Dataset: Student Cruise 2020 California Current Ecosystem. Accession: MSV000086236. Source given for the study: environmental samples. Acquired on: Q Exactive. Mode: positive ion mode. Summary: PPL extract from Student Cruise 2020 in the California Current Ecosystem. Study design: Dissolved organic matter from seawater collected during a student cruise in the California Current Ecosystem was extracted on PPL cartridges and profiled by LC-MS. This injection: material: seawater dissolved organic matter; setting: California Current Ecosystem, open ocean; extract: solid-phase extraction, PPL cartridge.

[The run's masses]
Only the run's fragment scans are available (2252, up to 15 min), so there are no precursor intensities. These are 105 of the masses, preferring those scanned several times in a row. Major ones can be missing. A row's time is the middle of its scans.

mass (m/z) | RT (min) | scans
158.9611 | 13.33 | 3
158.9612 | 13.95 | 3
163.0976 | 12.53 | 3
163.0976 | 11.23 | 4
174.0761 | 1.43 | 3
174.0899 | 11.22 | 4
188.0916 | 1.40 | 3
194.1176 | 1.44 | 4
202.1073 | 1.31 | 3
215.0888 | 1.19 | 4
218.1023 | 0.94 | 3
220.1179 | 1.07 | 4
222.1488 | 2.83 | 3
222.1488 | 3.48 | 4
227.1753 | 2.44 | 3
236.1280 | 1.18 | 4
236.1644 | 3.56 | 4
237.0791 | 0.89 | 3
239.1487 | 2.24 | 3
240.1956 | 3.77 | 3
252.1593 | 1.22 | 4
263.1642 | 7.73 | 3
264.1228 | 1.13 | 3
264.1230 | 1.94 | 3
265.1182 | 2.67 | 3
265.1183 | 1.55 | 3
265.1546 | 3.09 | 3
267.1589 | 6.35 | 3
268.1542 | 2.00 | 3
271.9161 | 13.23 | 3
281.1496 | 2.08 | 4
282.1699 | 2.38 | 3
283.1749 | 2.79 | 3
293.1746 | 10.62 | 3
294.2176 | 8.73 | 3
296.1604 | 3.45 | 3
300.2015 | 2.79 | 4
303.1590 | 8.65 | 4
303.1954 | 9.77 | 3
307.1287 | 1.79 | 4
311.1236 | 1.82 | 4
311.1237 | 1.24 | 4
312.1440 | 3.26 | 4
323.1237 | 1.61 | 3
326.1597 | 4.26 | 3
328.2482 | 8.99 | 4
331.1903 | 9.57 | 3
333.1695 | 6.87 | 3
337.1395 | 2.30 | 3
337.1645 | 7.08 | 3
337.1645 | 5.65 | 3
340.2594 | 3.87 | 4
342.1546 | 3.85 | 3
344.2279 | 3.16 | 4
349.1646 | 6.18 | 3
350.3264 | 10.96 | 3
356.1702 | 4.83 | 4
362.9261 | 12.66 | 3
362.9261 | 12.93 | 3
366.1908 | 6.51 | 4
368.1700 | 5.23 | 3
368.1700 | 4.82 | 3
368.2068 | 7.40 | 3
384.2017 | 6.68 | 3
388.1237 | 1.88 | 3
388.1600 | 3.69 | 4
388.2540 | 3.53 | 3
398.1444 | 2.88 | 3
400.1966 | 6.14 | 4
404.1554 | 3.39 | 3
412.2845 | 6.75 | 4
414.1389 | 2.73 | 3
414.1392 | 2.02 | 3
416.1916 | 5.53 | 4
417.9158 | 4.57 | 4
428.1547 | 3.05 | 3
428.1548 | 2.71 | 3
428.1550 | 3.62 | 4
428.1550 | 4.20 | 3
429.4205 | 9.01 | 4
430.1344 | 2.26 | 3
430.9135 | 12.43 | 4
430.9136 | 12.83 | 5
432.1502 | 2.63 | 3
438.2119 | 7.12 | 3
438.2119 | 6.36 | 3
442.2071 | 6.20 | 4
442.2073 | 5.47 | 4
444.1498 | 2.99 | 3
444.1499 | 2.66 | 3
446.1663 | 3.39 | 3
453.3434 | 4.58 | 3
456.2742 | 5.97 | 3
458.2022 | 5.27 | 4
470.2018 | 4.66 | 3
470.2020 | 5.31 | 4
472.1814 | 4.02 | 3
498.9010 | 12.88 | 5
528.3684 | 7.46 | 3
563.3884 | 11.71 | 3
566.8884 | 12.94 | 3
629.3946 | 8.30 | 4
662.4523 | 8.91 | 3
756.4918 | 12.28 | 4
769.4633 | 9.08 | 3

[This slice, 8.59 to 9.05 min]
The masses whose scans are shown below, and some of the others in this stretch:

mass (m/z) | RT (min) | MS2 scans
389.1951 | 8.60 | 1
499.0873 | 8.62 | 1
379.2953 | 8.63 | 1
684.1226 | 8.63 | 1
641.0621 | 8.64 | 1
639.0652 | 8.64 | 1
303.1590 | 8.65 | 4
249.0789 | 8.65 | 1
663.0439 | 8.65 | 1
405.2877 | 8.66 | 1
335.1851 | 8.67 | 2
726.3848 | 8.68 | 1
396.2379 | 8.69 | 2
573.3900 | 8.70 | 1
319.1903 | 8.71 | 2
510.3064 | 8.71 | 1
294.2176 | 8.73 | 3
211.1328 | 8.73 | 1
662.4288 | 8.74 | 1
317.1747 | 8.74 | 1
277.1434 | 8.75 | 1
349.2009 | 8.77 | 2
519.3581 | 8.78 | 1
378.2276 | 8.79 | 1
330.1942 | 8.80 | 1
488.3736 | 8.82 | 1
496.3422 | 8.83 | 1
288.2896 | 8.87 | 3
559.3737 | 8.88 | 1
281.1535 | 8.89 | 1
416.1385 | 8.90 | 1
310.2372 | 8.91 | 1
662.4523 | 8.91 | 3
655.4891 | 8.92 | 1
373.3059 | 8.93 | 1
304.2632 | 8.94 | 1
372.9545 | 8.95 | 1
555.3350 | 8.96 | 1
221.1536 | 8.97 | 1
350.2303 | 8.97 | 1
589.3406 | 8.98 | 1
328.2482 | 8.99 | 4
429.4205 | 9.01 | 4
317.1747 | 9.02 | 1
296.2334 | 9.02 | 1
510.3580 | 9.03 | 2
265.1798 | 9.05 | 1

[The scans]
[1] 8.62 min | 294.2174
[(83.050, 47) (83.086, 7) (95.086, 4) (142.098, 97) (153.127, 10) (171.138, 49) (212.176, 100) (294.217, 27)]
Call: Likely formula C16H27N3O2 ([M+H]+, ion C16H28N3O2+). Confidence 0.74.
Peaks:
  83.050 C5H7O+
  83.086 C6H11+
  95.086 C7H11+
  142.098 C6H12N3O+
  153.127 C10H17O+
  171.138 C10H19O2+
  212.176 C11H22N3O+ (C5H6O lost)
  294.217 precursor

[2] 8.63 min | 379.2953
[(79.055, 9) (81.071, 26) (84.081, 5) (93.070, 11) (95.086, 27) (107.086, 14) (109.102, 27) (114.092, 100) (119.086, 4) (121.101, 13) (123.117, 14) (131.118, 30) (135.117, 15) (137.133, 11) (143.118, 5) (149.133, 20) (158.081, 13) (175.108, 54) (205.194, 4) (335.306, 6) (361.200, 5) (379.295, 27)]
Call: Likely formula C22H38N2O3 ([M+H]+, ion C22H39N2O3+). Confidence 0.91.
Peaks:
  79.055 C6H7+
  81.071 C6H9+
  84.081 C5H10N+
  93.070 C7H9+
  95.086 C7H11+
  107.086 C8H11+
  109.102 C8H13+
  114.092 C6H12NO+
  119.086 C9H11+
  121.101 C9H13+
  123.117 C9H15+
  131.118 C6H15N2O+
  135.117 C10H15+
  137.133 C10H17+
  143.118 C7H15N2O+
  149.133 C11H17+
  158.081 C7H12NO3+
  175.108 C7H15N2O3+
  335.306 C21H39N2O+ (CO2 lost)
  379.295 precursor

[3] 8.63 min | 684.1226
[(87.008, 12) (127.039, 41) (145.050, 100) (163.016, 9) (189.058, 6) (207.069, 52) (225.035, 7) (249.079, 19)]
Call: Small ions: 127.039 C6H7O3+, 87.008 C3H3O3+.

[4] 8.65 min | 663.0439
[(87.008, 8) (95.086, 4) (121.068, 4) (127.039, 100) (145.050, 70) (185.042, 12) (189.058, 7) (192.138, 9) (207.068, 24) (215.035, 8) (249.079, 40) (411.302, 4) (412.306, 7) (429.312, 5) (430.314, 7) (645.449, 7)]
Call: Small ions: 127.039 C6H7O3+, 87.008 C3H3O3+.

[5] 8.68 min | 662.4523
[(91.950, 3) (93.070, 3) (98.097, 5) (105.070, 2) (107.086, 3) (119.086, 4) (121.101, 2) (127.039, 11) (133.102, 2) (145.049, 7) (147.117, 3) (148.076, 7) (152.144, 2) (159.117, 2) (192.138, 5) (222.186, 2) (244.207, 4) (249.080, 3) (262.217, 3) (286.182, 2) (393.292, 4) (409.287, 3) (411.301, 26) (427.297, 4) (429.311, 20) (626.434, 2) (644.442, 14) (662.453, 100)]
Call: Ion formula probably C40H60N3O5+. Confidence 0.81.
Peaks:
  93.070 C7H9+
  98.097 C6H12N+
  105.070 C8H9+
  107.086 C8H11+
  119.086 C9H11+
  121.101 C9H13+
  127.039 C6H7O3+
  133.102 C10H13+
  145.049 C6H9O4+
  147.117 C11H15+
  148.076 C9H10NO+
  152.144 C10H18N+
  159.117 C12H15+
  192.138 C12H18NO+
  222.186 C14H24NO+
  244.207 C17H26N+
  249.080 C16H11NO2+•
  262.217 C17H28NO+
  286.182 C18H24NO2+
  393.292 C26H37N2O+
  409.287 C26H37N2O2+
  411.301 C26H39N2O2+
  427.297 C26H39N2O3+
  429.311 C26H41N2O3+
  626.434 C40H56N3O3+ (2 H2O lost)
  644.442 C40H58N3O4+ (H2O lost)
  662.453 precursor

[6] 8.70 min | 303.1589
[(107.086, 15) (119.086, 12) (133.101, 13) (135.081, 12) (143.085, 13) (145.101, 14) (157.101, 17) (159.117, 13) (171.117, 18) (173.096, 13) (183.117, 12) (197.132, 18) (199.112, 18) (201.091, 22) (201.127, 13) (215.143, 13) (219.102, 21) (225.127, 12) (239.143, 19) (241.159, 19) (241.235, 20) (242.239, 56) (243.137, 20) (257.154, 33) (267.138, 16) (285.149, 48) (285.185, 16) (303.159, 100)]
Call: The ion is C18H23O4+. Confidence 0.96.
Peaks:
  107.086 C8H11+
  119.086 C9H11+
  133.101 C10H13+
  135.081 C9H11O+
  143.085 C11H11+
  145.101 C11H13+
  157.101 C12H13+
  159.117 C12H15+
  171.117 C13H15+
  183.117 C14H15+
  197.132 C15H17+
  199.112 C14H15O+
  201.091 C13H13O2+
  201.127 C14H17O+
  219.102 C13H15O3+ (C5H8O lost)
  225.127 C16H17O+ (C2H6O3 lost)
  241.159 C17H21O+ (CH2O3 lost)
  257.154 C17H21O2+ (CH2O2 lost)
  267.138 C18H19O2+ (2 H2O lost)
  285.149 C18H21O3+ (H2O lost)
  303.159 precursor

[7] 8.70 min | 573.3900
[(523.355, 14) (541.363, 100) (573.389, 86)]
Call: Ranked ion formulas (unconfirmed): C33H53N2O6+ 0.67. Under C33H53N2O6+: peaks explained: 541.363 C32H49N2O5+, 523.355 C32H47N2O4+.

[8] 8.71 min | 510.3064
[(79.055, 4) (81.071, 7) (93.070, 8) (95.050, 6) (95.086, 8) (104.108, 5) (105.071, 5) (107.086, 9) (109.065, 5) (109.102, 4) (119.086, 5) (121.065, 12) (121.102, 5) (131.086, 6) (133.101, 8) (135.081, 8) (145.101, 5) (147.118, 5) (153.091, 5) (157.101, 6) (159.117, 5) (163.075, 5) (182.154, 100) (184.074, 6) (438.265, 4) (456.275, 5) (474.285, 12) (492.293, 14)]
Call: The ion is C27H44NO8+. Confidence 1.00.
Peaks:
  79.055 C6H7+
  81.071 C6H9+
  93.070 C7H9+
  95.050 C6H7O+
  95.086 C7H11+
  104.108 C5H14NO+
  105.071 C8H9+
  107.086 C8H11+
  109.065 C7H9O+
  109.102 C8H13+
  119.086 C9H11+
  121.065 C8H9O+
  121.102 C9H13+
  131.086 C10H11+
  133.101 C10H13+
  135.081 C9H11O+
  145.101 C11H13+
  147.118 C11H15+
  153.091 C9H13O2+
  157.101 C12H13+
  159.117 C12H15+
  163.075 C10H11O2+
  182.154 C11H20NO+
  438.265 C27H36NO4+
  456.275 C27H38NO5+ (3 H2O lost)
  474.285 C27H40NO6+ (2 H2O lost)

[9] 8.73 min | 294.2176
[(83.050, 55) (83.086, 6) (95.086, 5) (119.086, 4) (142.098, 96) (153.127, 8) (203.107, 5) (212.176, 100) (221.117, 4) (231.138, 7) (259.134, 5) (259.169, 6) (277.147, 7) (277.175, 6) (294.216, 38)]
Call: Likely formula C16H27N3O2 ([M+H]+, ion C16H28N3O2+). Confidence 0.73.
Peaks:
  83.050 C5H7O+
  83.086 C6H11+
  95.086 C7H11+
  119.086 C9H11+
  142.098 C6H12N3O+
  153.127 C10H17O+
  212.176 C11H22N3O+ (C5H6O lost)
  294.216 precursor

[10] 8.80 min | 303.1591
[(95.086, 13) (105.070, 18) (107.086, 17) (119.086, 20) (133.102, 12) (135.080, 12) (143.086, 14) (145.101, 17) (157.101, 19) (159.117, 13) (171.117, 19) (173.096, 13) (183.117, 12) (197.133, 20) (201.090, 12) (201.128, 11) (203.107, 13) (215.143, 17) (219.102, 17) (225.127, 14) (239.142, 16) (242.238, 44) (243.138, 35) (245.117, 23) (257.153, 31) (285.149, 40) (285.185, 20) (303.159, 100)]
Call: The ion is C18H23O4+. Confidence 1.00.
Peaks:
  95.086 C7H11+
  105.070 C8H9+
  107.086 C8H11+
  119.086 C9H11+
  133.102 C10H13+
  135.080 C9H11O+
  143.086 C11H11+
  145.101 C11H13+
  157.101 C12H13+
  159.117 C12H15+
  171.117 C13H15+
  173.096 C12H13O+
  183.117 C14H15+
  197.133 C15H17+
  201.128 C14H17O+
  203.107 C13H15O2+
  215.143 C15H19O+ (C3H4O3 lost)
  219.102 C13H15O3+ (C5H8O lost)
  225.127 C16H17O+ (C2H6O3 lost)
  243.138 C16H19O2+ (C2H4O2 lost)
  245.117 C15H17O3+ (C3H6O lost)
  257.153 C17H21O2+ (CH2O2 lost)
  285.149 C18H21O3+ (H2O lost)
  303.159 precursor

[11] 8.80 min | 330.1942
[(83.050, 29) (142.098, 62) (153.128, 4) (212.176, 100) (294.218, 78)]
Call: Precursor loses HCl to 294.218. Small ions: 142.098 C6H12N3O+, 83.050 C5H7O+.

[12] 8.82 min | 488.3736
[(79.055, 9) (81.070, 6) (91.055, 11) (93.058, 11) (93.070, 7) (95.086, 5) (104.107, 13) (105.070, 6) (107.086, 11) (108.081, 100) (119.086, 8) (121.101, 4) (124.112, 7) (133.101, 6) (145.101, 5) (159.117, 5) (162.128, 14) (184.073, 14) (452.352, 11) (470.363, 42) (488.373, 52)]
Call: The ion is C30H50NO4+. Confidence 0.99.
Peaks:
  79.055 C6H7+
  81.070 C6H9+
  91.055 C7H7+
  93.058 C6H7N+•
  93.070 C7H9+
  95.086 C7H11+
  104.107 C5H14NO+
  105.070 C8H9+
  107.086 C8H11+
  108.081 C7H10N+
  119.086 C9H11+
  121.101 C9H13+
  124.112 C8H14N+
  133.101 C10H13+
  145.101 C11H13+
  159.117 C12H15+
  162.128 C11H16N+
  452.352 C30H46NO2+ (2 H2O lost)
  470.363 C30H48NO3+ (H2O lost)
  488.373 precursor

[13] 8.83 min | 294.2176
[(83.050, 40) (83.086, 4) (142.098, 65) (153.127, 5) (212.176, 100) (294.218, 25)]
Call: Likely formula C16H27N3O2 ([M+H]+, ion C16H28N3O2+). Confidence 0.73.
Peaks:
  83.050 C5H7O+
  83.086 C6H11+
  142.098 C6H12N3O+
  153.127 C10H17O+
  212.176 C11H22N3O+ (C5H6O lost)
  294.218 precursor

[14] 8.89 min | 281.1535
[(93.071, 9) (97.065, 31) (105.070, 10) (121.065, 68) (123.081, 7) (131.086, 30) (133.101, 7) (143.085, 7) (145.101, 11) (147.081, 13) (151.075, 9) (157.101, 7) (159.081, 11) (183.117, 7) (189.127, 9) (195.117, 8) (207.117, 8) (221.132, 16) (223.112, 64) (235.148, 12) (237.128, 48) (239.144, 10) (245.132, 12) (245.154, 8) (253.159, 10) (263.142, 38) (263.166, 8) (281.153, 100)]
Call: The ion is C19H21O2+. Confidence 1.00.
Peaks:
  93.071 C7H9+
  97.065 C6H9O+
  105.070 C8H9+
  121.065 C8H9O+
  123.081 C8H11O+
  131.086 C10H11+
  133.101 C10H13+
  143.085 C11H11+
  145.101 C11H13+
  147.081 C10H11O+
  151.075 C9H11O2+
  157.101 C12H13+
  159.081 C11H11O+
  183.117 C14H15+ (C5H6O2 lost)
  189.127 C13H17O+ (C6H4O lost)
  195.117 C15H15+ (C4H6O2 lost)
  207.117 C16H15+ (C3H6O2 lost)
  221.132 C17H17+ (C2H4O2 lost)
  223.112 C16H15O+ (C3H6O lost)
  235.148 C18H19+ (CH2O2 lost)
  237.128 C17H17O+ (C2H4O lost)
  239.144 C17H19O+ (C2H2O lost)
  253.159 C18H21O+ (CO lost)
  281.153 precursor

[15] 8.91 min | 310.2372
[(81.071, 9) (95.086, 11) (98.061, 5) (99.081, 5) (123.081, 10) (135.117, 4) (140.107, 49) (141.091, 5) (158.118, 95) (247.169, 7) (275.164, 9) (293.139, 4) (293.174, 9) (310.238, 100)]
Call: The ion is C18H32NO3+. Confidence 0.96.
Peaks:
  81.071 C6H9+
  95.086 C7H11+
  98.061 C5H8NO+
  99.081 C6H11O+
  123.081 C8H11O+
  135.117 C10H15+
  140.107 C8H14NO+
  141.091 C8H13O2+
  158.118 C8H16NO2+
  247.169 C16H23O2+
  310.238 precursor

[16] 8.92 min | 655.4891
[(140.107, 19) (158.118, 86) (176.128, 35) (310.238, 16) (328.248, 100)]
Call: The ion is C36H67N2O8+. Confidence 0.99.
Peaks:
  140.107 C8H14NO+
  158.118 C8H16NO2+
  176.128 C8H18NO3+
  310.238 C18H32NO3+
  328.248 C18H34NO4+

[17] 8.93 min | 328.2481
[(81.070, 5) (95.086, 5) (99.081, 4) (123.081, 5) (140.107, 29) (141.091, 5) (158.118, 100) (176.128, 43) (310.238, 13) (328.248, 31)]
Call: [M+H]+ of C18H33NO4; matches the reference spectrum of CC(C)CC1NC(=O)CCCCCCCC(C)OC(=O)CC1O.
Peaks:
  123.081 C8H11O+
  140.107 C8H14NO+
  158.118 C8H16NO2+
  176.128 C8H18NO3+
  310.238 C18H32NO3+ (H2O lost)
  328.248 precursor

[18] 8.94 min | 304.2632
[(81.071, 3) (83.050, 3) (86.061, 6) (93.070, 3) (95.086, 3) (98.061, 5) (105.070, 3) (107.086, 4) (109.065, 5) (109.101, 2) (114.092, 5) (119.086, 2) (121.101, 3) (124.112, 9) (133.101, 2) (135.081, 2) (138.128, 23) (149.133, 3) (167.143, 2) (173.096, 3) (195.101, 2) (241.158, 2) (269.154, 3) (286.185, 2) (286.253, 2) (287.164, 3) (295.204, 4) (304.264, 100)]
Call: Likely formula C20H33NO ([M+H]+, ion C20H34NO+). Confidence 0.79.
Peaks:
  81.071 C6H9+
  83.050 C5H7O+
  86.061 C4H8NO+
  93.070 C7H9+
  95.086 C7H11+
  98.061 C5H8NO+
  105.070 C8H9+
  107.086 C8H11+
  109.065 C7H9O+
  109.101 C8H13+
  114.092 C6H12NO+
  119.086 C9H11+
  121.101 C9H13+
  124.112 C8H14N+
  133.101 C10H13+
  135.081 C9H11O+
  138.128 C9H16N+
  149.133 C11H17+
  167.143 C11H19O+
  304.264 precursor

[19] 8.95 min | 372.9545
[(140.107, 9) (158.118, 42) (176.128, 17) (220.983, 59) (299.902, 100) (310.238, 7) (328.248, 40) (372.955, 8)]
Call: Likely formula C13H14Br2N2O ([M+H]+, ion C13H15Br2N2O+). Confidence 0.91. Class: Indoles and derivatives.
Peaks:
  140.107 C8H14NO+
  220.983 C10H8BrN+•
  299.902 C10H8Br2N+ (C3H7NO lost)
  372.955 precursor

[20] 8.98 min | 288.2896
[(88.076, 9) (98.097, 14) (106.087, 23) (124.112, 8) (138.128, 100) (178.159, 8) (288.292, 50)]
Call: The ion is C17H38NO2+. Confidence 1.00.

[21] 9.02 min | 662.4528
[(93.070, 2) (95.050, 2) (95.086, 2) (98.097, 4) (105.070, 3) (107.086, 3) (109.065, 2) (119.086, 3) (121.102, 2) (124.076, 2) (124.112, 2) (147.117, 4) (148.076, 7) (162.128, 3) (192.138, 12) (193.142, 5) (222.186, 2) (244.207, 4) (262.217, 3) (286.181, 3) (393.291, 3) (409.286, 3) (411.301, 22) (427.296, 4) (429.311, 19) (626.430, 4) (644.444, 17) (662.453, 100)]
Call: Ion formula probably C40H60N3O5+. Confidence 0.81.
Peaks:
  93.070 C7H9+
  95.050 C6H7O+
  95.086 C7H11+
  98.097 C6H12N+
  105.070 C8H9+
  107.086 C8H11+
  109.065 C7H9O+
  119.086 C9H11+
  121.102 C9H13+
  124.076 C7H10NO+
  124.112 C8H14N+
  147.117 C11H15+
  148.076 C9H10NO+
  162.128 C11H16N+
  192.138 C12H18NO+
  222.186 C14H24NO+
  244.207 C17H26N+
  262.217 C17H28NO+
  286.181 C18H24NO2+
  393.291 C26H37N2O+
  409.286 C26H37N2O2+
  411.301 C26H39N2O2+
  427.296 C26H39N2O3+
  429.311 C26H41N2O3+
  644.444 C40H58N3O4+ (H2O lost)
  662.453 precursor

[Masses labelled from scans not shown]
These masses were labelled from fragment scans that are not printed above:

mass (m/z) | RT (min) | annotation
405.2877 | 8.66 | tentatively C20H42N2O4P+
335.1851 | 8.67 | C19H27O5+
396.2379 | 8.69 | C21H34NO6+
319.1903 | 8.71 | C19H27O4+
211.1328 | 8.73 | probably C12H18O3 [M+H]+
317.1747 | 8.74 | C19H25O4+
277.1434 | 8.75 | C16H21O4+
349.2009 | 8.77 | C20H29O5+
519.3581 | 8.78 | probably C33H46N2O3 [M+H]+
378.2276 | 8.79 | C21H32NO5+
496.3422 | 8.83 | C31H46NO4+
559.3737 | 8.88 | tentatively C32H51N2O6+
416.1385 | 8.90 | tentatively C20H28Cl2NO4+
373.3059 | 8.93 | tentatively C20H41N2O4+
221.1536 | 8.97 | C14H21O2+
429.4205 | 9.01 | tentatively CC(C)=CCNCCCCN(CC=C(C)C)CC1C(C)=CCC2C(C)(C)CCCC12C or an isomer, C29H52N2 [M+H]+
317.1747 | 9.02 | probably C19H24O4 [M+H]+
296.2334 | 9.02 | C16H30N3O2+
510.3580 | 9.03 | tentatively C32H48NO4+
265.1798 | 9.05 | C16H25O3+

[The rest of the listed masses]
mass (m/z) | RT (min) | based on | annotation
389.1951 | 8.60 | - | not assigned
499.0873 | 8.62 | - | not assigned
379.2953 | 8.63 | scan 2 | probably C22H38N2O3 [M+H]+
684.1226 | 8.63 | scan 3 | not assigned
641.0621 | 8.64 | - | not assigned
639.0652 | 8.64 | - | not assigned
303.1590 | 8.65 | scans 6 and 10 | C18H23O4+
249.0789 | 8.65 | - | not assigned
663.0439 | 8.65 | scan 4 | not assigned
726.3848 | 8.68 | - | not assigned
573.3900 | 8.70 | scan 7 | not assigned
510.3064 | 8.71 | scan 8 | C27H44NO8+
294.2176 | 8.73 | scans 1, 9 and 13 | probably C16H27N3O2 [M+H]+
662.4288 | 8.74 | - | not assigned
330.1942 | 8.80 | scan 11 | not assigned
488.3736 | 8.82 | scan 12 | C30H50NO4+
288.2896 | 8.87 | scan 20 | C17H38NO2+
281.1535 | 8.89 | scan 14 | C19H21O2+
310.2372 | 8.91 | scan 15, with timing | probably [M+H-H2O]+ of the molecule that gives 328.2482 (putatively CC(C)CC1NC(=O)CCCCCCCC(C)OC(=O)CC1O)
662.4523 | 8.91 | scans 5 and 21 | tentatively C40H60N3O5+
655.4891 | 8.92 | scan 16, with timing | probably [2M+H]+ of the molecule that gives 328.2482 (putatively CC(C)CC1NC(=O)CCCCCCCC(C)OC(=O)CC1O)
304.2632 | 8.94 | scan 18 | probably C20H33NO [M+H]+
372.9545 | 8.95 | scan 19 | probably C13H14Br2N2O [M+H]+
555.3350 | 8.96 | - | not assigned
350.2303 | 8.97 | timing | probably [M+Na]+ of the molecule that gives 328.2482 (putatively CC(C)CC1NC(=O)CCCCCCCC(C)OC(=O)CC1O)
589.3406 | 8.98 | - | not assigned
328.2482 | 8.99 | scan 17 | putatively CC(C)CC1NC(=O)CCCCCCCC(C)OC(=O)CC1O, C18H33NO4 [M+H]+

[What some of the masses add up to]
- At 8.99 min, 4 masses probably come from one molecule, putatively CC(C)CC1NC(=O)CCCCCCCC(C)OC(=O)CC1O (C18H33NO4): 328.2482 [M+H]+, 350.2303 [M+Na]+, 310.2372 [M+H-H2O]+ and 655.4891 [2M+H]+.